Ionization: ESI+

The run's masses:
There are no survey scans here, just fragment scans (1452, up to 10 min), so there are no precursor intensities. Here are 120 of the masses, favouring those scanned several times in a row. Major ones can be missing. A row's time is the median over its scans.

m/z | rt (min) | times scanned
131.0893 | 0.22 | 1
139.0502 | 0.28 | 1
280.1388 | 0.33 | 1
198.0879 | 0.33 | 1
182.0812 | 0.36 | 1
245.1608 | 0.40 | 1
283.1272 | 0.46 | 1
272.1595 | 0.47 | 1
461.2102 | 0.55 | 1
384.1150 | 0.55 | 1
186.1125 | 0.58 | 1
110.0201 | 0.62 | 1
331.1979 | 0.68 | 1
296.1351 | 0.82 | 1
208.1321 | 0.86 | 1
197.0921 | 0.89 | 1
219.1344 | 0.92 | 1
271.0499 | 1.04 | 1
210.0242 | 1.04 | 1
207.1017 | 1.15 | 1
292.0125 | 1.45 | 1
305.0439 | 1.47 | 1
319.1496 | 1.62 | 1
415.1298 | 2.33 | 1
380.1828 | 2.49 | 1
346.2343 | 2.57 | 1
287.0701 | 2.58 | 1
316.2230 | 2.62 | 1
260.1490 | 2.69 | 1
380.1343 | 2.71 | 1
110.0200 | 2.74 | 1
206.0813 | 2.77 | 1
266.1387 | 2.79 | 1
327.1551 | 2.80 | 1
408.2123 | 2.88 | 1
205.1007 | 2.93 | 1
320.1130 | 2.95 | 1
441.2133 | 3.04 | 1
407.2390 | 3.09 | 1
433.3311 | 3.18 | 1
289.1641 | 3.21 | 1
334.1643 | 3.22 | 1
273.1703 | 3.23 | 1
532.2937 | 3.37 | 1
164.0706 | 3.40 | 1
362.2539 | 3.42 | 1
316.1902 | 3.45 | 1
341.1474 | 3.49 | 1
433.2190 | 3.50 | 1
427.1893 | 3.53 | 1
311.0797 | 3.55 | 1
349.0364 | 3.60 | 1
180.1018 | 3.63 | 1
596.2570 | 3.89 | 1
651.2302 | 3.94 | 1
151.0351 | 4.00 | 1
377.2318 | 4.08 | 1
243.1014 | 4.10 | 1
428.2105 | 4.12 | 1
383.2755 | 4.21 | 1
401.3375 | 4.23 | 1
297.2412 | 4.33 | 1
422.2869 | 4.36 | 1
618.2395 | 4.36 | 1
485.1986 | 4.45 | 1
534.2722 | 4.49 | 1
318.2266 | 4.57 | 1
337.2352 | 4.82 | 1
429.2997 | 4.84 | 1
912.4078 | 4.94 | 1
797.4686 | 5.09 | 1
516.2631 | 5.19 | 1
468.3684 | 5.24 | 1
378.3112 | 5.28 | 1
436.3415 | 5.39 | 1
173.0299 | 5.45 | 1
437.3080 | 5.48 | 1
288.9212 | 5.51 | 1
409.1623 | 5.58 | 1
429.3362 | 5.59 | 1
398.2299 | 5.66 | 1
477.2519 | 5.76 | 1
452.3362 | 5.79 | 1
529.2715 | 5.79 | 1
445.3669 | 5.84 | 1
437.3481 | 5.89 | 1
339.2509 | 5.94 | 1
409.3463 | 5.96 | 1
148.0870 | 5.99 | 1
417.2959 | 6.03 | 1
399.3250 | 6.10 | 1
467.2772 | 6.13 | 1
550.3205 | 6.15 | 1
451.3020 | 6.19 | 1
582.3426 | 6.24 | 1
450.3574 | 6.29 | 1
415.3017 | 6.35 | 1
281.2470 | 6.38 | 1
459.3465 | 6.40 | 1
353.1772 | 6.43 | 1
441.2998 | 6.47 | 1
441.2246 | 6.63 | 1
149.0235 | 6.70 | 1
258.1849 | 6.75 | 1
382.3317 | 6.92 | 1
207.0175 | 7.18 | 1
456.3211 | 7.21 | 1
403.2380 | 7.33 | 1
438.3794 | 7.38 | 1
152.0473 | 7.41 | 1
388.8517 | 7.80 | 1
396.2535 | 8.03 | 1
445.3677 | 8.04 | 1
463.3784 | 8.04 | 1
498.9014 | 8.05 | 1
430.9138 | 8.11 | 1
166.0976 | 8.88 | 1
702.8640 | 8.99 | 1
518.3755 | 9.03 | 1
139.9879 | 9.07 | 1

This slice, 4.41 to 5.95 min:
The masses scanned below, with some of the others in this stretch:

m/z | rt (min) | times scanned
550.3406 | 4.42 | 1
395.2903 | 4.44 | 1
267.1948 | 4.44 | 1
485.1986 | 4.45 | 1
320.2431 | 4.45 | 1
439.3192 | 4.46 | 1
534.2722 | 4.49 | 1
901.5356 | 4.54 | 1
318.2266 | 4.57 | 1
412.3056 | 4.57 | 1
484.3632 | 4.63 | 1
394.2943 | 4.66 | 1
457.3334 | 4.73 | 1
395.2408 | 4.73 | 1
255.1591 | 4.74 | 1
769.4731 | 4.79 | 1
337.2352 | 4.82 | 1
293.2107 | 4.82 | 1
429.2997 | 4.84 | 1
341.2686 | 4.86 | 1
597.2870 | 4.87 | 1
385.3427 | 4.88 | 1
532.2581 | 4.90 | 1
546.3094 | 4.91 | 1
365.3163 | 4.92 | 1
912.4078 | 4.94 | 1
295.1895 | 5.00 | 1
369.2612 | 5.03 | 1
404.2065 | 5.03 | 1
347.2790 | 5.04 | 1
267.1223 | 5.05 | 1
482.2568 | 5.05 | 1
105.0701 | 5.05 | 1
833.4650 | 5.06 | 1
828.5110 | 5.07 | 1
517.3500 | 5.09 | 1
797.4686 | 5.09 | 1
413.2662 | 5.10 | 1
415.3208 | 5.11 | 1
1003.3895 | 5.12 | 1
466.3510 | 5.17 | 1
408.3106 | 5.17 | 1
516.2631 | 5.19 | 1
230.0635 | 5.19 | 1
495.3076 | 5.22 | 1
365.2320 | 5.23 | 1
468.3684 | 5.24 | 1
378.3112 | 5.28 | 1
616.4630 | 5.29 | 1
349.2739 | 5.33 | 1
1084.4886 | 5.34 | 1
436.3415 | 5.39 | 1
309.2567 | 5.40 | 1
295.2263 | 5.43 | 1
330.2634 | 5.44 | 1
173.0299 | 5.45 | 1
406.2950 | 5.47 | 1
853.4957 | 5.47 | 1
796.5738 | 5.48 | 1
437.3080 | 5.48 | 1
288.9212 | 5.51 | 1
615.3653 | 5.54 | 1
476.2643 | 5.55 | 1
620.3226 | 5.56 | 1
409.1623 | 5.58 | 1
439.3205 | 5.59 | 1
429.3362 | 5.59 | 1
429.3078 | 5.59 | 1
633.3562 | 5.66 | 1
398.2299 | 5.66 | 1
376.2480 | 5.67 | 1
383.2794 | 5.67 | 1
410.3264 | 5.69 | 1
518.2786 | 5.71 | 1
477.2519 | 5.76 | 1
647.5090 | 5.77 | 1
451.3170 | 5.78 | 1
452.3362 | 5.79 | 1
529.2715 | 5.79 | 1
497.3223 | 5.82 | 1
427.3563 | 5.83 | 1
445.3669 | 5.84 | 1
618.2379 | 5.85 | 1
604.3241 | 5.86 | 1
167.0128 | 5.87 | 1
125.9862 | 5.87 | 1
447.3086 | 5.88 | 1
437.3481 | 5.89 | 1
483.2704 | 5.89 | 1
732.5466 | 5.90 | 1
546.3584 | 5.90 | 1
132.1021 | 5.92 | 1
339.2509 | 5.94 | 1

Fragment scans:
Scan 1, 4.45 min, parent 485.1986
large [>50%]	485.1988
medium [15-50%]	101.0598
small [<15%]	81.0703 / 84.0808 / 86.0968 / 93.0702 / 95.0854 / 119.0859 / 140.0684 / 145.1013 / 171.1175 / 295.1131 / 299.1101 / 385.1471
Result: Small ions: 171.1175 C13H15+, 145.1013 C11H13+, 119.0859 C9H11+, 101.0598 C5H9O2+, 95.0854 C7H11+, 93.0702 C7H9+, 86.0968 C5H12N+, 84.0808 C5H10N+, 81.0703 C6H9+. Possible markers: 86.0968 (leucine or isoleucine immonium), 84.0808 (lysine or pipecolate immonium). No formula scored well. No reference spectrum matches.

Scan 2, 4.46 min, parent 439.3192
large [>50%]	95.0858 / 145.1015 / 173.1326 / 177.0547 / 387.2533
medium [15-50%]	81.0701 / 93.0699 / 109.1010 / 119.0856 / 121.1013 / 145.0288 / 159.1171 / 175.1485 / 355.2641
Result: Tentative composition C29H43O3+. Confidence 0.59.
Peaks:
- 355.2641 = C24H35O2+ (C5H8O lost)
- 177.0547 = C10H9O3+
- 175.1485 = C13H19+
- 173.1326 = C13H17+
- 159.1171 = C12H15+
- 145.1015 = C11H13+
- 145.0288 = C9H5O2+
- 121.1013 = C9H13+
- 119.0856 = C9H11+
- 109.1010 = C8H13+
- 95.0858 = C7H11+
- 93.0699 = C7H9+
- 81.0701 = C6H9+

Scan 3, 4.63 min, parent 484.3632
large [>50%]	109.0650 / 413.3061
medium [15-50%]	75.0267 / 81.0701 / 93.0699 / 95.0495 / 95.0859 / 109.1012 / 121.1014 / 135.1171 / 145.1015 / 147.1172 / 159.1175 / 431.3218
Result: Tentatively CCC1C(O)C2C(CC(O)C3(C)C(C(C)CC(CO)C(=O)O)CCC23)C2(C)CCC(O)CC12 or a related isomer (C27H46O6, [M+NH4]+). Confidence 0.50. Class: Steroids and steroid derivatives.
Peaks:
- 413.3061 = C27H41O3+
- 159.1175 = C12H15+
- 147.1172 = C11H15+
- 145.1015 = C11H13+
- 135.1171 = C10H15+
- 121.1014 = C9H13+
- 109.1012 = C8H13+
- 109.0650 = C7H9O+
- 95.0859 = C7H11+
- 95.0495 = C6H7O+
- 93.0699 = C7H9+
- 81.0701 = C6H9+
Ranked candidates for C27H46O6 [M+NH4]+:
- CCC1C(O)C2C(CC(O)C3(C)C(C(C)CC(CO)C(=O)O)CCC23)C2(C)CCC(O)CC12 (33%)
- none of these (67%)

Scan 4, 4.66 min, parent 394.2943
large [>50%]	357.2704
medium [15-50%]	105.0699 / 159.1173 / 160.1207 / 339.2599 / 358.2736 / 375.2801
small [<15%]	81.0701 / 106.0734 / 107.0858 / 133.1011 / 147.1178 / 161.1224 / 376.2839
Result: Small ions: 159.1173 C12H15+, 147.1178 C11H15+, 133.1011 C10H13+, 107.0858 C8H11+, 105.0699 C8H9+, 81.0701 C6H9+. No formula scored well. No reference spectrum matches.

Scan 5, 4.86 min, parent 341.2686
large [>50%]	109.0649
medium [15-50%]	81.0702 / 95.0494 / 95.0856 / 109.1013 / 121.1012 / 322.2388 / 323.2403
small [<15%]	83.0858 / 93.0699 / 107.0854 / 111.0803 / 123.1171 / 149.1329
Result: C20H37O4+; most likely C20H36O4 as [M+H]+. No structure assigned. Confidence 0.70.
Peaks:
- 149.1329 = C11H17+ (C9H20O4 lost)
- 123.1171 = C9H15+
- 121.1012 = C9H13+
- 111.0803 = C7H11O+
- 109.1013 = C8H13+
- 109.0649 = C7H9O+
- 107.0854 = C8H11+
- 95.0856 = C7H11+
- 95.0494 = C6H7O+
- 93.0699 = C7H9+
- 83.0858 = C6H11+
- 81.0702 = C6H9+

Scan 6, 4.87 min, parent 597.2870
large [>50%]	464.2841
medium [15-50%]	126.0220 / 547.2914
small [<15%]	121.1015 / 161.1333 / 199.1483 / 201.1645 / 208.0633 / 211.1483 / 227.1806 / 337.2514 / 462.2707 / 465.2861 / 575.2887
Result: [M+NH4]+ of C26H45NO9S2; probably Taurochenodeoxycholic acid 3-sulfate, CC(CCC(=O)NCCS(=O)(=O)O)C1CCC2C3C(O)CC4CC(OS(=O)(=O)O)CCC4(C)C3CCC12C or a near isomer. This scan alone may not settle the call. Confidence 0.74.
Peaks:
- 227.1806 = C17H23+
- 211.1483 = C16H19+
- 201.1645 = C15H21+
- 199.1483 = C15H19+
- 161.1333 = C12H17+
- 126.0220 = C2H8NO3S+
- 121.1015 = C9H13+
Ranked candidates for C26H45NO9S2 [M+NH4]+:
- Taurochenodeoxycholic acid 3-sulfate, CC(CCC(=O)NCCS(=O)(=O)O)C1CCC2C3C(O)CC4CC(OS(=O)(=O)O)CCC4(C)C3CCC12C (32%)
- Taurochenodeoxycholic acid 7-sulfate, CC(CCC(=O)NCCS(=O)(=O)O)C1CCC2C3C(OS(=O)(=O)O)CC4CC(O)CCC4(C)C3CCC12C (6%)
- taurodeoxycholic acid 3-sulfate, CC(CCC(=O)NCCS(=O)(=O)O)C1CCC2C3CCC4CC(OS(=O)(=O)O)CCC4(C)C3CC(O)C12C (5%)
- none of these (57%)

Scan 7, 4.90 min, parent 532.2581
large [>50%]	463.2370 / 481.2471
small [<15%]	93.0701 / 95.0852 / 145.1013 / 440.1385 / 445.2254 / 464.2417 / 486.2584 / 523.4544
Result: Tentative formulas, best first: C25H42NO9S+ 0.80. If C25H42NO9S+: assigned ions: 463.2370 C22H39O8S+, 445.2254 C22H37O7S+, 95.0852 C7H11+, 93.0701 C7H9+. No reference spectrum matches.

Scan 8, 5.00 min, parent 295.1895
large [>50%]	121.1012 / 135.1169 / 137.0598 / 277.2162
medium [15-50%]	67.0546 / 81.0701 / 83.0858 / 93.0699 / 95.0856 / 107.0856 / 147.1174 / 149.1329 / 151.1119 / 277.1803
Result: C17H27O4+; most likely C17H26O4 as [M+H]+. No structure assigned. This scan alone may not settle the call. Confidence 0.79.
Peaks:
- 277.1803 = C17H25O3+ (H2O lost)
- 151.1119 = C10H15O+ (C7H12O3 lost)
- 149.1329 = C11H17+ (C6H10O4 lost)
- 147.1174 = C11H15+ (C6H12O4 lost)
- 137.0598 = C8H9O2+ (C9H18O2 lost)
- 135.1169 = C10H15+ (C7H12O4 lost)
- 121.1012 = C9H13+ (C8H14O4 lost)
- 107.0856 = C8H11+ (C9H16O4 lost)
- 95.0856 = C7H11+
- 93.0699 = C7H9+
- 83.0858 = C6H11+
- 81.0701 = C6H9+
- 67.0546 = C5H7+
Ranked candidates for C17H26O4 [M+H]+:
- O=C(O)CCCCCCCCCCc1cc(O)cc(O)c1 (in silico) (14%)
- 11-(3,4-dihydroxyphenyl)undecanoic acid, O=C(O)CCCCCCCCCCc1ccc(O)c(O)c1 (7%)
- none of these (79%)

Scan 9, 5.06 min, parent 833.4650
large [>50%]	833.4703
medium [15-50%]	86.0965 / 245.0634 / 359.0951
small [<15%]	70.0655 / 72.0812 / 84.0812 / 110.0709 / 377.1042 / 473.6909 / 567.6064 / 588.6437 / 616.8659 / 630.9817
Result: Small ions: 110.0709 C5H8N3+, 86.0965 C5H12N+, 84.0812 C5H10N+, 72.0812 C4H10N+, 70.0655 C4H8N+. Possible markers: 110.0709 (histidine immonium), 86.0965 (leucine or isoleucine immonium), 84.0812 (lysine or pipecolate immonium). No formula scored well. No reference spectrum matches.

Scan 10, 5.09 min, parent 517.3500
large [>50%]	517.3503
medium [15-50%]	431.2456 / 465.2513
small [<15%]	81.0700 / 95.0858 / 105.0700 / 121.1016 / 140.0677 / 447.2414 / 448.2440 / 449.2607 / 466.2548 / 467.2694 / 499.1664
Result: Tentative composition C31H49O6+. This scan alone may not settle the call.

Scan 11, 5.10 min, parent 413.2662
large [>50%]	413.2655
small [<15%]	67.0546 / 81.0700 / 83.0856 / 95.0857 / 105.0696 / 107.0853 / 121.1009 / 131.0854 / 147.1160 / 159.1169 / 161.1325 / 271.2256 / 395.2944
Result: Tentative composition C24H38NaO4+. This scan alone may not settle the call. Confidence 0.86.
Peaks:
- 413.2655 = precursor
- 271.2256 = C16H31O3+ (C8H7NaO lost)
- 161.1325 = C12H17+
- 159.1169 = C12H15+
- 147.1160 = C11H15+
- 131.0854 = C10H11+
- 121.1009 = C9H13+
- 107.0853 = C8H11+
- 105.0696 = C8H9+
- 95.0857 = C7H11+
- 83.0856 = C6H11+
- 81.0700 = C6H9+
- 67.0546 = C5H7+
Ranked candidates for C24H38O4 [M+Na]+:
- Apocholic acid, CC(CCC(=O)O)C1CCC2=C3CCC4CC(O)CCC4(C)C3CC(O)C21C (8%)
- CC(CCC(=O)O)C1CCC2C3CC(=O)C4CC(O)CCC4(C)C3CCC12C (7%)
- 3beta,19-Dihydroxychol-5-en-24-oic Acid, CC(CCC(=O)O)C1CCC2C3CC=C4CC(O)CCC4(CO)C3CCC12C (4%)
- none of these (81%)

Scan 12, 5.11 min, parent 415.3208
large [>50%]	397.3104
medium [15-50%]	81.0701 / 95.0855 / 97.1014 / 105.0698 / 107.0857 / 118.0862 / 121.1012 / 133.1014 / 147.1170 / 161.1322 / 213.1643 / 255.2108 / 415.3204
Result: [M+H-2H2O]+ of C27H46O5; probably trihydroxycholestanoic acid, CC(CCCC(C)C1CCC2C3C(O)CC4CC(O)CCC4(C)C3CC(O)C12C)C(=O)O or a near isomer. Confidence 0.81. Class: Steroids and steroid derivatives.
Peaks:
- 415.3204 = precursor
- 397.3104 = C27H41O2+ (H2O lost)
- 255.2108 = C19H27+ (C8H16O3 lost)
- 213.1643 = C16H21+
- 161.1322 = C12H17+
- 147.1170 = C11H15+
- 133.1014 = C10H13+
- 121.1012 = C9H13+
- 107.0857 = C8H11+
- 105.0698 = C8H9+
- 97.1014 = C7H13+
- 95.0855 = C7H11+
- 81.0701 = C6H9+
Ranked candidates for C27H46O5 [M+H-2H2O]+:
- trihydroxycholestanoic acid, CC(CCCC(C)C1CCC2C3C(O)CC4CC(O)CCC4(C)C3CC(O)C12C)C(=O)O (17%)
- CC(CCCC(C)C1CC(O)C2C3C(O)CC4CC(O)CCC4(C)C3CCC12C)C(=O)O (6%)
- CCC1C(O)C2C(CC(O)C3(C)C(C(C)CC(C)C(=O)O)CCC23)C2(C)CCC(O)CC12 (4%)
- none of these (73%)

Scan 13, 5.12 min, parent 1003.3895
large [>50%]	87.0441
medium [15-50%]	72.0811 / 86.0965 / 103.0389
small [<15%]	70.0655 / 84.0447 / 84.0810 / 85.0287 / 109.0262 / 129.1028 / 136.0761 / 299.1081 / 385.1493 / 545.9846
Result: Small ions: 136.0761 C8H10NO+, 129.1028 C6H13N2O+, 103.0389 C4H7O3+, 87.0441 C4H7O2+, 86.0965 C5H12N+, 85.0287 C4H5O2+, 84.0810 C5H10N+, 84.0447 C4H6NO+, 72.0811 C4H10N+, 70.0655 C4H8N+. Possible markers: 86.0965 (leucine or isoleucine immonium). No formula scored well. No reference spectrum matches.

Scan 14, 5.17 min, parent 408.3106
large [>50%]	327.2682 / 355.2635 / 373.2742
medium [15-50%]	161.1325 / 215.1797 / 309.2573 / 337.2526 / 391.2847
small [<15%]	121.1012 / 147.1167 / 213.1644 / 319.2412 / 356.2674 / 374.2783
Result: Level 3: C24H38O4 | [M+NH4]+ | 12-Ketolithocholic acid or isomer | CC(CCC(=O)O)C1CCC2C3CCC4CC(O)CCC4(C)C3CC(=O)C12C. Belongs to Lipids and lipid-like molecules / Steroids and steroid derivatives.
Peaks:
- 391.2847 = C24H39O4+ (NH3 lost)
- 373.2742 = C24H37O3+ (H2O + NH3 lost)
- 355.2635 = C24H35O2+ (2 H2O + NH3 lost)
- 337.2526 = C24H33O+
- 309.2573 = C23H33+
- 215.1797 = C16H23+ (C8H19NO4 lost)
- 213.1644 = C16H21+
- 161.1325 = C12H17+
- 147.1167 = C11H15+
- 121.1012 = C9H13+

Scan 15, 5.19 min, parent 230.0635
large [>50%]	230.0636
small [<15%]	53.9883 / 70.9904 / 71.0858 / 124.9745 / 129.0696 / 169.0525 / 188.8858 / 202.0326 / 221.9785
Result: C13H12NOS+; most likely C13H11NOS as [M+H]+. No structure assigned. Confidence 0.71.
Peaks:
- 230.0636 = precursor
- 202.0326 = C11H8NOS+ (C2H4 lost)
- 129.0696 = C10H9+ (C3H3NOS lost)

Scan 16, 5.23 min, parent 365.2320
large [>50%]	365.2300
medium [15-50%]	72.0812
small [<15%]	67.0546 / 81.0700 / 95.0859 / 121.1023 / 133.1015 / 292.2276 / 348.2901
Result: Small ions: 133.1015 C10H13+, 95.0859 C7H11+, 81.0700 C6H9+, 72.0812 C4H10N+, 67.0546 C5H7+. No formula scored well. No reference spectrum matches.

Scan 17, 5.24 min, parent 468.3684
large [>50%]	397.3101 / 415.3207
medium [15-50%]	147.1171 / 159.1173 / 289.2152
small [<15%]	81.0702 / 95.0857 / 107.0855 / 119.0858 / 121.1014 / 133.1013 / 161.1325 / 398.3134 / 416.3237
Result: C27H50NO5+; most likely C27H46O5 as [M+NH4]+. No structure assigned. Confidence 0.91. Class: Steroids and steroid derivatives. This scan alone may not settle the call.
Peaks:
- 415.3207 = C27H43O3+ (2 H2O + NH3 lost)
- 397.3101 = C27H41O2+
- 161.1325 = C12H17+
- 159.1173 = C12H15+
- 147.1171 = C11H15+
- 133.1013 = C10H13+
- 121.1014 = C9H13+
- 119.0858 = C9H11+
- 107.0855 = C8H11+
- 95.0857 = C7H11+
- 81.0702 = C6H9+

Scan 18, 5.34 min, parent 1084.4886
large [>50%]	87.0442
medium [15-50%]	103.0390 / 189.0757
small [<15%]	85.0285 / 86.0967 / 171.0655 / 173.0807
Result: Small ions: 103.0390 C4H7O3+, 87.0442 C4H7O2+, 85.0285 C4H5O2+. No formula scored well. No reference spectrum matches.

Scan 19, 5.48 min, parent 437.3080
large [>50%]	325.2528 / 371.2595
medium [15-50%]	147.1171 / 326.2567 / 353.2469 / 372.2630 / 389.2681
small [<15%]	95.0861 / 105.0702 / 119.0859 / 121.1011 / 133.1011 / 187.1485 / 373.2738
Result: Tentative composition C22H45O8+. Possibly formed in the source. Some main peaks are unassigned, so the spectrum may be mixed.

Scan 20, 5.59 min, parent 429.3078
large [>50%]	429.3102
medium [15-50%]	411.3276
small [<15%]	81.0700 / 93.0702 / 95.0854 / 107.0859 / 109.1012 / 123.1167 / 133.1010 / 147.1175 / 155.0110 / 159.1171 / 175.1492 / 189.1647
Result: Small ions: 159.1171 C12H15+, 147.1175 C11H15+, 133.1010 C10H13+, 123.1167 C9H15+, 109.1012 C8H13+, 107.0859 C8H11+, 95.0854 C7H11+, 93.0702 C7H9+, 81.0700 C6H9+. No formula scored well. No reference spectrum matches.

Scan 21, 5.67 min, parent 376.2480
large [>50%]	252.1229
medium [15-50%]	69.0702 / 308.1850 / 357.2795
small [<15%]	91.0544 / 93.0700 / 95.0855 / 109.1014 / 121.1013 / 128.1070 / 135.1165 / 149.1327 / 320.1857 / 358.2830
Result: Composition C22H34NO4+; not identified further. This scan alone may not settle the call. Confidence 0.95.
Peaks:
- 320.1857 = C18H26NO4+ (C4H8 lost)
- 308.1850 = C17H26NO4+ (C5H8 lost)
- 252.1229 = C13H18NO4+ (C9H16 lost)
- 149.1327 = C11H17+
- 135.1165 = C10H15+
- 128.1070 = C7H14NO+
- 121.1013 = C9H13+
- 109.1014 = C8H13+
- 95.0855 = C7H11+
- 93.0700 = C7H9+
- 91.0544 = C7H7+
- 69.0702 = C5H9+

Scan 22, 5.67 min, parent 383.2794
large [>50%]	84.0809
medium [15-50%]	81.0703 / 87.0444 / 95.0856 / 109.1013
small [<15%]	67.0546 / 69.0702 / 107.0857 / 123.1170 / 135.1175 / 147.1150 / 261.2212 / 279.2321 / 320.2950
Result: Small ions: 135.1175 C10H15+, 123.1170 C9H15+, 109.1013 C8H13+, 107.0857 C8H11+, 95.0856 C7H11+, 87.0444 C4H7O2+, 84.0809 C5H10N+, 81.0703 C6H9+, 69.0702 C5H9+, 67.0546 C5H7+. Possible markers: 84.0809 (lysine or pipecolate immonium). No formula scored well. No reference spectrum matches.

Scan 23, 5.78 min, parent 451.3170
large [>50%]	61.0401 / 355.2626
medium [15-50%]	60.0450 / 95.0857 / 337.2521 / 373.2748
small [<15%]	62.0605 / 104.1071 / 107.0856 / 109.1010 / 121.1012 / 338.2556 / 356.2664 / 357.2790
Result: Tentative formulas, best first: C25H43N2O5+ 0.75. If C25H43N2O5+: fragment formulas: 373.2748 C24H37O3+, 357.2790 C24H37O2+, 355.2626 C24H35O2+, 337.2521 C24H33O+, 121.1012 C9H13+, 109.1010 C8H13+, 107.0856 C8H11+, 104.1071 C5H14NO+, 95.0857 C7H11+, 62.0605 C2H8NO+, 60.0450 C2H6NO+. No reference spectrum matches.

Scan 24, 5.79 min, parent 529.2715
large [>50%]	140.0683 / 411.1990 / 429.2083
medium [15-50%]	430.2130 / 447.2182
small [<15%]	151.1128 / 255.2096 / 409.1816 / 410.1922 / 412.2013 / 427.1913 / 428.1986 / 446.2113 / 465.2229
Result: Small ions: 151.1128 C10H15O+. No formula scored well. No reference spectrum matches.

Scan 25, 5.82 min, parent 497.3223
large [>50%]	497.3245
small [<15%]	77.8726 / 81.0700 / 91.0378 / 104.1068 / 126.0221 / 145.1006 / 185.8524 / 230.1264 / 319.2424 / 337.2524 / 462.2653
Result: Small ions: 145.1006 C11H13+, 104.1068 C5H14NO+, 81.0700 C6H9+. Possible markers: 104.1068 (choline). No formula scored well. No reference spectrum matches.

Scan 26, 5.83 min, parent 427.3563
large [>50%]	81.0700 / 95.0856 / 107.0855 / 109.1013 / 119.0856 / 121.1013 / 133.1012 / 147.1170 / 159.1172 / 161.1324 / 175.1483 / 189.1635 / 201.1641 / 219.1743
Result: Small ions: 161.1324 C12H17+, 159.1172 C12H15+, 147.1170 C11H15+, 133.1012 C10H13+, 121.1013 C9H13+, 119.0856 C9H11+, 109.1013 C8H13+, 107.0855 C8H11+, 95.0856 C7H11+, 81.0700 C6H9+. No formula scored well. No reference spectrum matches.

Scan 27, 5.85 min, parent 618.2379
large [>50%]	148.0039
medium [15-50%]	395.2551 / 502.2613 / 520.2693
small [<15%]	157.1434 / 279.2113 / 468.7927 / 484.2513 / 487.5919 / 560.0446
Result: Tentatively 3-Sulfocholyltaurine, CC(CCC(=O)NCCS(=O)(=O)O)C1CCC2C3C(O)CC4CC(OS(=O)(=O)O)CCC4(C)C3CC(O)C12C or a related isomer (C26H45NO10S2, [M+Na]+). Confidence 0.51. Class: Steroids and steroid derivatives.
Peaks:
- 520.2693 = C26H43NNaO6S+ (H2O4S lost)
Ranked candidates for C26H45NO10S2 [M+Na]+:
- 3-Sulfocholyltaurine, CC(CCC(=O)NCCS(=O)(=O)O)C1CCC2C3C(O)CC4CC(OS(=O)(=O)O)CCC4(C)C3CC(O)C12C (14%)
- CC(CCC(=O)NCCS(=O)(=O)O)C1CCC2C3C(OS(=O)(=O)O)CC4CC(O)CCC4(C)C3CC(O)C12C (9%)
- CC(CCC(=O)NCCS(=O)(=O)O)C1CCC2C3C(OS(=O)(=O)O)C(O)C4CC(O)CCC4(C)C3CCC12C (7%)
- none of these (70%)

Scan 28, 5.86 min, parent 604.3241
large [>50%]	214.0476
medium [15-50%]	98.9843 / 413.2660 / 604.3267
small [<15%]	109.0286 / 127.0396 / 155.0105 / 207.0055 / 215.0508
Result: C34H47NNaO7+; most likely C34H47NO7 as [M+Na]+. No structure assigned. This scan alone may not settle the call. Confidence 0.78.
Peaks:
- 604.3267 = precursor
- 413.2660 = C24H38NaO4+ (C10H9NO3 lost)
- 214.0476 = C10H9NNaO3+
- 109.0286 = C6H5O2+
Ranked candidates for C34H47NO7 [M+Na]+:
- CC(CCC(=O)O)C1CCC2C3C(O)CC4CC(OC(=O)CC5C(=O)Nc6ccccc65)CCC4(C)C3CC(O)C12C (in silico) (14%)
- none of these (86%)

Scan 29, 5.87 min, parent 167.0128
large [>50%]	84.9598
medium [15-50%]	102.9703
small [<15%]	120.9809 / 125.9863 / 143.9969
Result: Reads as inorganic or metal-containing ion. Confidence 0.80.

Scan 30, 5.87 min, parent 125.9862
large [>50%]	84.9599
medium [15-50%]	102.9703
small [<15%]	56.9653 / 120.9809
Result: Likely calcium adduct ion: CaC3H4NO2+. Confidence 0.65.

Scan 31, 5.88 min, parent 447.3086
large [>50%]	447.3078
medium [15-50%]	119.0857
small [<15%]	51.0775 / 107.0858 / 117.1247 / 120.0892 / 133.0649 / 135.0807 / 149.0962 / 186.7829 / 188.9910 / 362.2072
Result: Small ions: 135.0807 C9H11O+, 119.0857 C9H11+, 107.0858 C8H11+. Tentative formulas, best first: C27H43O5+ 0.21. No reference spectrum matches.

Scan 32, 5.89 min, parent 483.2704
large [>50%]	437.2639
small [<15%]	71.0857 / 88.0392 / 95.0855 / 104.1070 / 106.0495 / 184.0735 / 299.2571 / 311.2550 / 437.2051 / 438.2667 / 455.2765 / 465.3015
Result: Tentative composition C22H44O9P+. This scan alone may not settle the call.

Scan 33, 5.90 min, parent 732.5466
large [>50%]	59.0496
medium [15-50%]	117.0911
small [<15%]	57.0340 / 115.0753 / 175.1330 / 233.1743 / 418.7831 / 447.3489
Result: Likely PPG (12), CC(O)COC(C)COC(C)COC(C)COC(C)COC(C)COC(C)COC(C)COC(C)COC(C)COC(C)COC(C)CO (C36H74O13, [M+NH4]+). Confidence 0.79. Class: Organooxygen compounds.
Peaks:
- 175.1330 = C9H19O3+
- 117.0911 = C6H13O2+
- 59.0496 = C3H7O+
- 57.0340 = C3H5O+
Ranked candidates for C36H74O13 [M+NH4]+:
- PPG (12), CC(O)COC(C)COC(C)COC(C)COC(C)COC(C)COC(C)COC(C)COC(C)COC(C)COC(C)COC(C)CO (79%)
- none of these (21%)

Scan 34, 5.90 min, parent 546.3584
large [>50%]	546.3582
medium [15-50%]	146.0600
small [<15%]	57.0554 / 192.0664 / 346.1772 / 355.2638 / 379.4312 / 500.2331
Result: Tentative composition C28H53NO7P+. This scan alone may not settle the call. Confidence 0.78.
Peaks:
- 546.3582 = precursor
- 346.1772 = C16H29NO5P+
- 192.0664 = C10H10NO3+
- 146.0600 = C9H8NO+

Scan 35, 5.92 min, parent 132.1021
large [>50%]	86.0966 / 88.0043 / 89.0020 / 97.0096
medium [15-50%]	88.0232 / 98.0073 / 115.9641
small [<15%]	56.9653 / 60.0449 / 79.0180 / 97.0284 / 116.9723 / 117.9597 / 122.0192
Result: Composition C6H14NO2+; not identified further. Some main peaks are unassigned, so the spectrum may be mixed.

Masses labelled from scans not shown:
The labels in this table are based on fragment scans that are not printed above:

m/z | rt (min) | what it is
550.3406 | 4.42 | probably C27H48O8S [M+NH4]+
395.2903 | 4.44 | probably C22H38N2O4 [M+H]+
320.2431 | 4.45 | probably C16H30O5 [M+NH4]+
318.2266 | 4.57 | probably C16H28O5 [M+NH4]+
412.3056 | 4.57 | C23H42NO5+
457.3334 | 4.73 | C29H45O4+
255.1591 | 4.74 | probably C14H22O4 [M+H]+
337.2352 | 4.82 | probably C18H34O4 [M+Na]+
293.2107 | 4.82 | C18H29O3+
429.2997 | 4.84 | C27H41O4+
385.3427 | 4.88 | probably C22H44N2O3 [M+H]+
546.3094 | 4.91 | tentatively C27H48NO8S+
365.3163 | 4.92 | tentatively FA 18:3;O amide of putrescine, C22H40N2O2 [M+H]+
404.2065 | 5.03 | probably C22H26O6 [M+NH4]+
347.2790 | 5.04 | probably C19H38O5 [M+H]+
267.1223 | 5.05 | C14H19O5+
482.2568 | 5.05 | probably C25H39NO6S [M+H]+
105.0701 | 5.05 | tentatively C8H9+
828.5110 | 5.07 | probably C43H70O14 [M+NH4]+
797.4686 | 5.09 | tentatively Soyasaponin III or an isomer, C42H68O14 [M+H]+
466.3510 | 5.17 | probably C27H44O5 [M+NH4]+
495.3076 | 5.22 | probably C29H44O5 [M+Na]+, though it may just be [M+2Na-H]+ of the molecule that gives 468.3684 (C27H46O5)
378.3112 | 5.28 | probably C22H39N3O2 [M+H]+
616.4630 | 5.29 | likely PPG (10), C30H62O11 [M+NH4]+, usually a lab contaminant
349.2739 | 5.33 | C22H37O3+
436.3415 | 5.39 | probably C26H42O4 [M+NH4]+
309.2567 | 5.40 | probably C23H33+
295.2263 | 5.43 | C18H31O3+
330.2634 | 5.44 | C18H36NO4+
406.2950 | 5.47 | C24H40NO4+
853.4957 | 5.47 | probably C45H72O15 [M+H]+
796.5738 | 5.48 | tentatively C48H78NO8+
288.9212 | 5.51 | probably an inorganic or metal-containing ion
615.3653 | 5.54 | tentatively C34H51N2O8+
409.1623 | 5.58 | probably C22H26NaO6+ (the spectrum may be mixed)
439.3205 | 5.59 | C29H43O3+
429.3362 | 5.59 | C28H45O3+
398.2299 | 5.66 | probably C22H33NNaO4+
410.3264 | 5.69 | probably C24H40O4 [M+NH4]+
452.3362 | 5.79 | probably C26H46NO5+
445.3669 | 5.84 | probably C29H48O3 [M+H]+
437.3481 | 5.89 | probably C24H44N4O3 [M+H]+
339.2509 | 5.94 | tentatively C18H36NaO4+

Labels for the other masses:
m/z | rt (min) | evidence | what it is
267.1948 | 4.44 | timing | probably [M+H-2H2O]+ of the molecule that gives 320.2431 (C16H30O5)
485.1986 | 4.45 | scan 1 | not assigned
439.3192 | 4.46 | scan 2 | tentatively C29H43O3+
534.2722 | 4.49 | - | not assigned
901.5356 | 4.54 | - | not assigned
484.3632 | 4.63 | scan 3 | tentatively CCC1C(O)C2C(CC(O)C3(C)C(C(C)CC(CO)C(=O)O)CCC23)C2(C)CCC(O)CC12 or an isomer, C27H46O6 [M+NH4]+
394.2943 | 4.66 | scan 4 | not assigned
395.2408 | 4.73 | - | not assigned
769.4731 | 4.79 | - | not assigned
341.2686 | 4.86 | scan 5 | probably C20H36O4 [M+H]+
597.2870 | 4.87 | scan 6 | likely Taurochenodeoxycholic acid 3-sulfate or an isomer, C26H45NO9S2 [M+NH4]+
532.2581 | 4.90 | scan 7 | not assigned
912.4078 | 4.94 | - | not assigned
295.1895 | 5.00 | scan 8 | probably C17H26O4 [M+H]+
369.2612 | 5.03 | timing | probably [M+Na]+ of the molecule that gives 347.2790 (C19H38O5)
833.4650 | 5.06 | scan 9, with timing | probably [M+Na]+ of the molecule that gives 828.5110 (C43H70O14)
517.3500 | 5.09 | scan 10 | tentatively C31H49O6+
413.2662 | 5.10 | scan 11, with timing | probably [M+Na]+ of the molecule that gives 408.3106 (tentatively 12-Ketolithocholic acid or an isomer)
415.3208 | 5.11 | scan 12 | likely trihydroxycholestanoic acid or an isomer, C27H46O5 [M+H-2H2O]+
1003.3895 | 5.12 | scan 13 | not assigned
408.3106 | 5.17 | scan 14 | tentatively 12-Ketolithocholic acid or an isomer, C24H38O4 [M+NH4]+
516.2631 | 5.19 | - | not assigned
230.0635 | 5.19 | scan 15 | probably C13H11NOS [M+H]+
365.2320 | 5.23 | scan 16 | not assigned
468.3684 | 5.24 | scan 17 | probably C27H46O5 [M+NH4]+
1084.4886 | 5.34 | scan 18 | not assigned
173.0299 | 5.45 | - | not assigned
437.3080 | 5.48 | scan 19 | tentatively C22H45O8+ (the spectrum may be mixed)
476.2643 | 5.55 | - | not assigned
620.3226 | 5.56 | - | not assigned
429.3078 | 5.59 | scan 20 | not assigned
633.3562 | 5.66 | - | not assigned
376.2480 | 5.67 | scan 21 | probably C22H34NO4+
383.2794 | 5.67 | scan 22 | not assigned
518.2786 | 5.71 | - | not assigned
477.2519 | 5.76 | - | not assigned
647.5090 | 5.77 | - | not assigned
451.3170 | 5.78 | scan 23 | not assigned
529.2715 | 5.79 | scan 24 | not assigned
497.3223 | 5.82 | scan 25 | not assigned
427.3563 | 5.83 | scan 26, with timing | probably [M+H-H2O]+ of the molecule that gives 445.3669 (C29H48O3)
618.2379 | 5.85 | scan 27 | tentatively 3-Sulfocholyltaurine or an isomer, C26H45NO10S2 [M+Na]+
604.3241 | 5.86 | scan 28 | probably C34H47NO7 [M+Na]+
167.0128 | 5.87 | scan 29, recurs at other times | probably an inorganic or metal-containing ion (perhaps background, or a peak's tail)
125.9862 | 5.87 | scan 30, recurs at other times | probably a calcium adduct ion (perhaps background, or a peak's tail)
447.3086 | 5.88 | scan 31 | not assigned
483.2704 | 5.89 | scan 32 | tentatively C22H44O9P+
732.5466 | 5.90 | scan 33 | likely PPG (12), C36H74O13 [M+NH4]+, usually a lab contaminant
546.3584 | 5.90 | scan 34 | tentatively C28H53NO7P+
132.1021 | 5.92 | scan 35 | probably C6H14NO2+ (the spectrum may be mixed)

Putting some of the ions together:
- At 4.45 min, 2 masses probably come from one molecule, C16H30O5: 320.2431 [M+NH4]+ and 267.1948 [M+H-2H2O]+.
- At 5.04 min, 2 masses probably come from one molecule, C19H38O5: 347.2790 [M+H]+ and 369.2612 [M+Na]+.
- At 5.07 min, 2 masses probably come from one molecule, C43H70O14: 828.5110 [M+NH4]+ and 833.4650 [M+Na]+.
- At 5.17 min, 2 masses probably come from one molecule, tentatively 12-Ketolithocholic acid or an isomer (C24H38O4): 408.3106 [M+NH4]+ and 413.2662 [M+Na]+.
- At 5.84 min, 2 masses probably come from one molecule, C29H48O3: 445.3669 [M+H]+ and 427.3563 [M+H-H2O]+.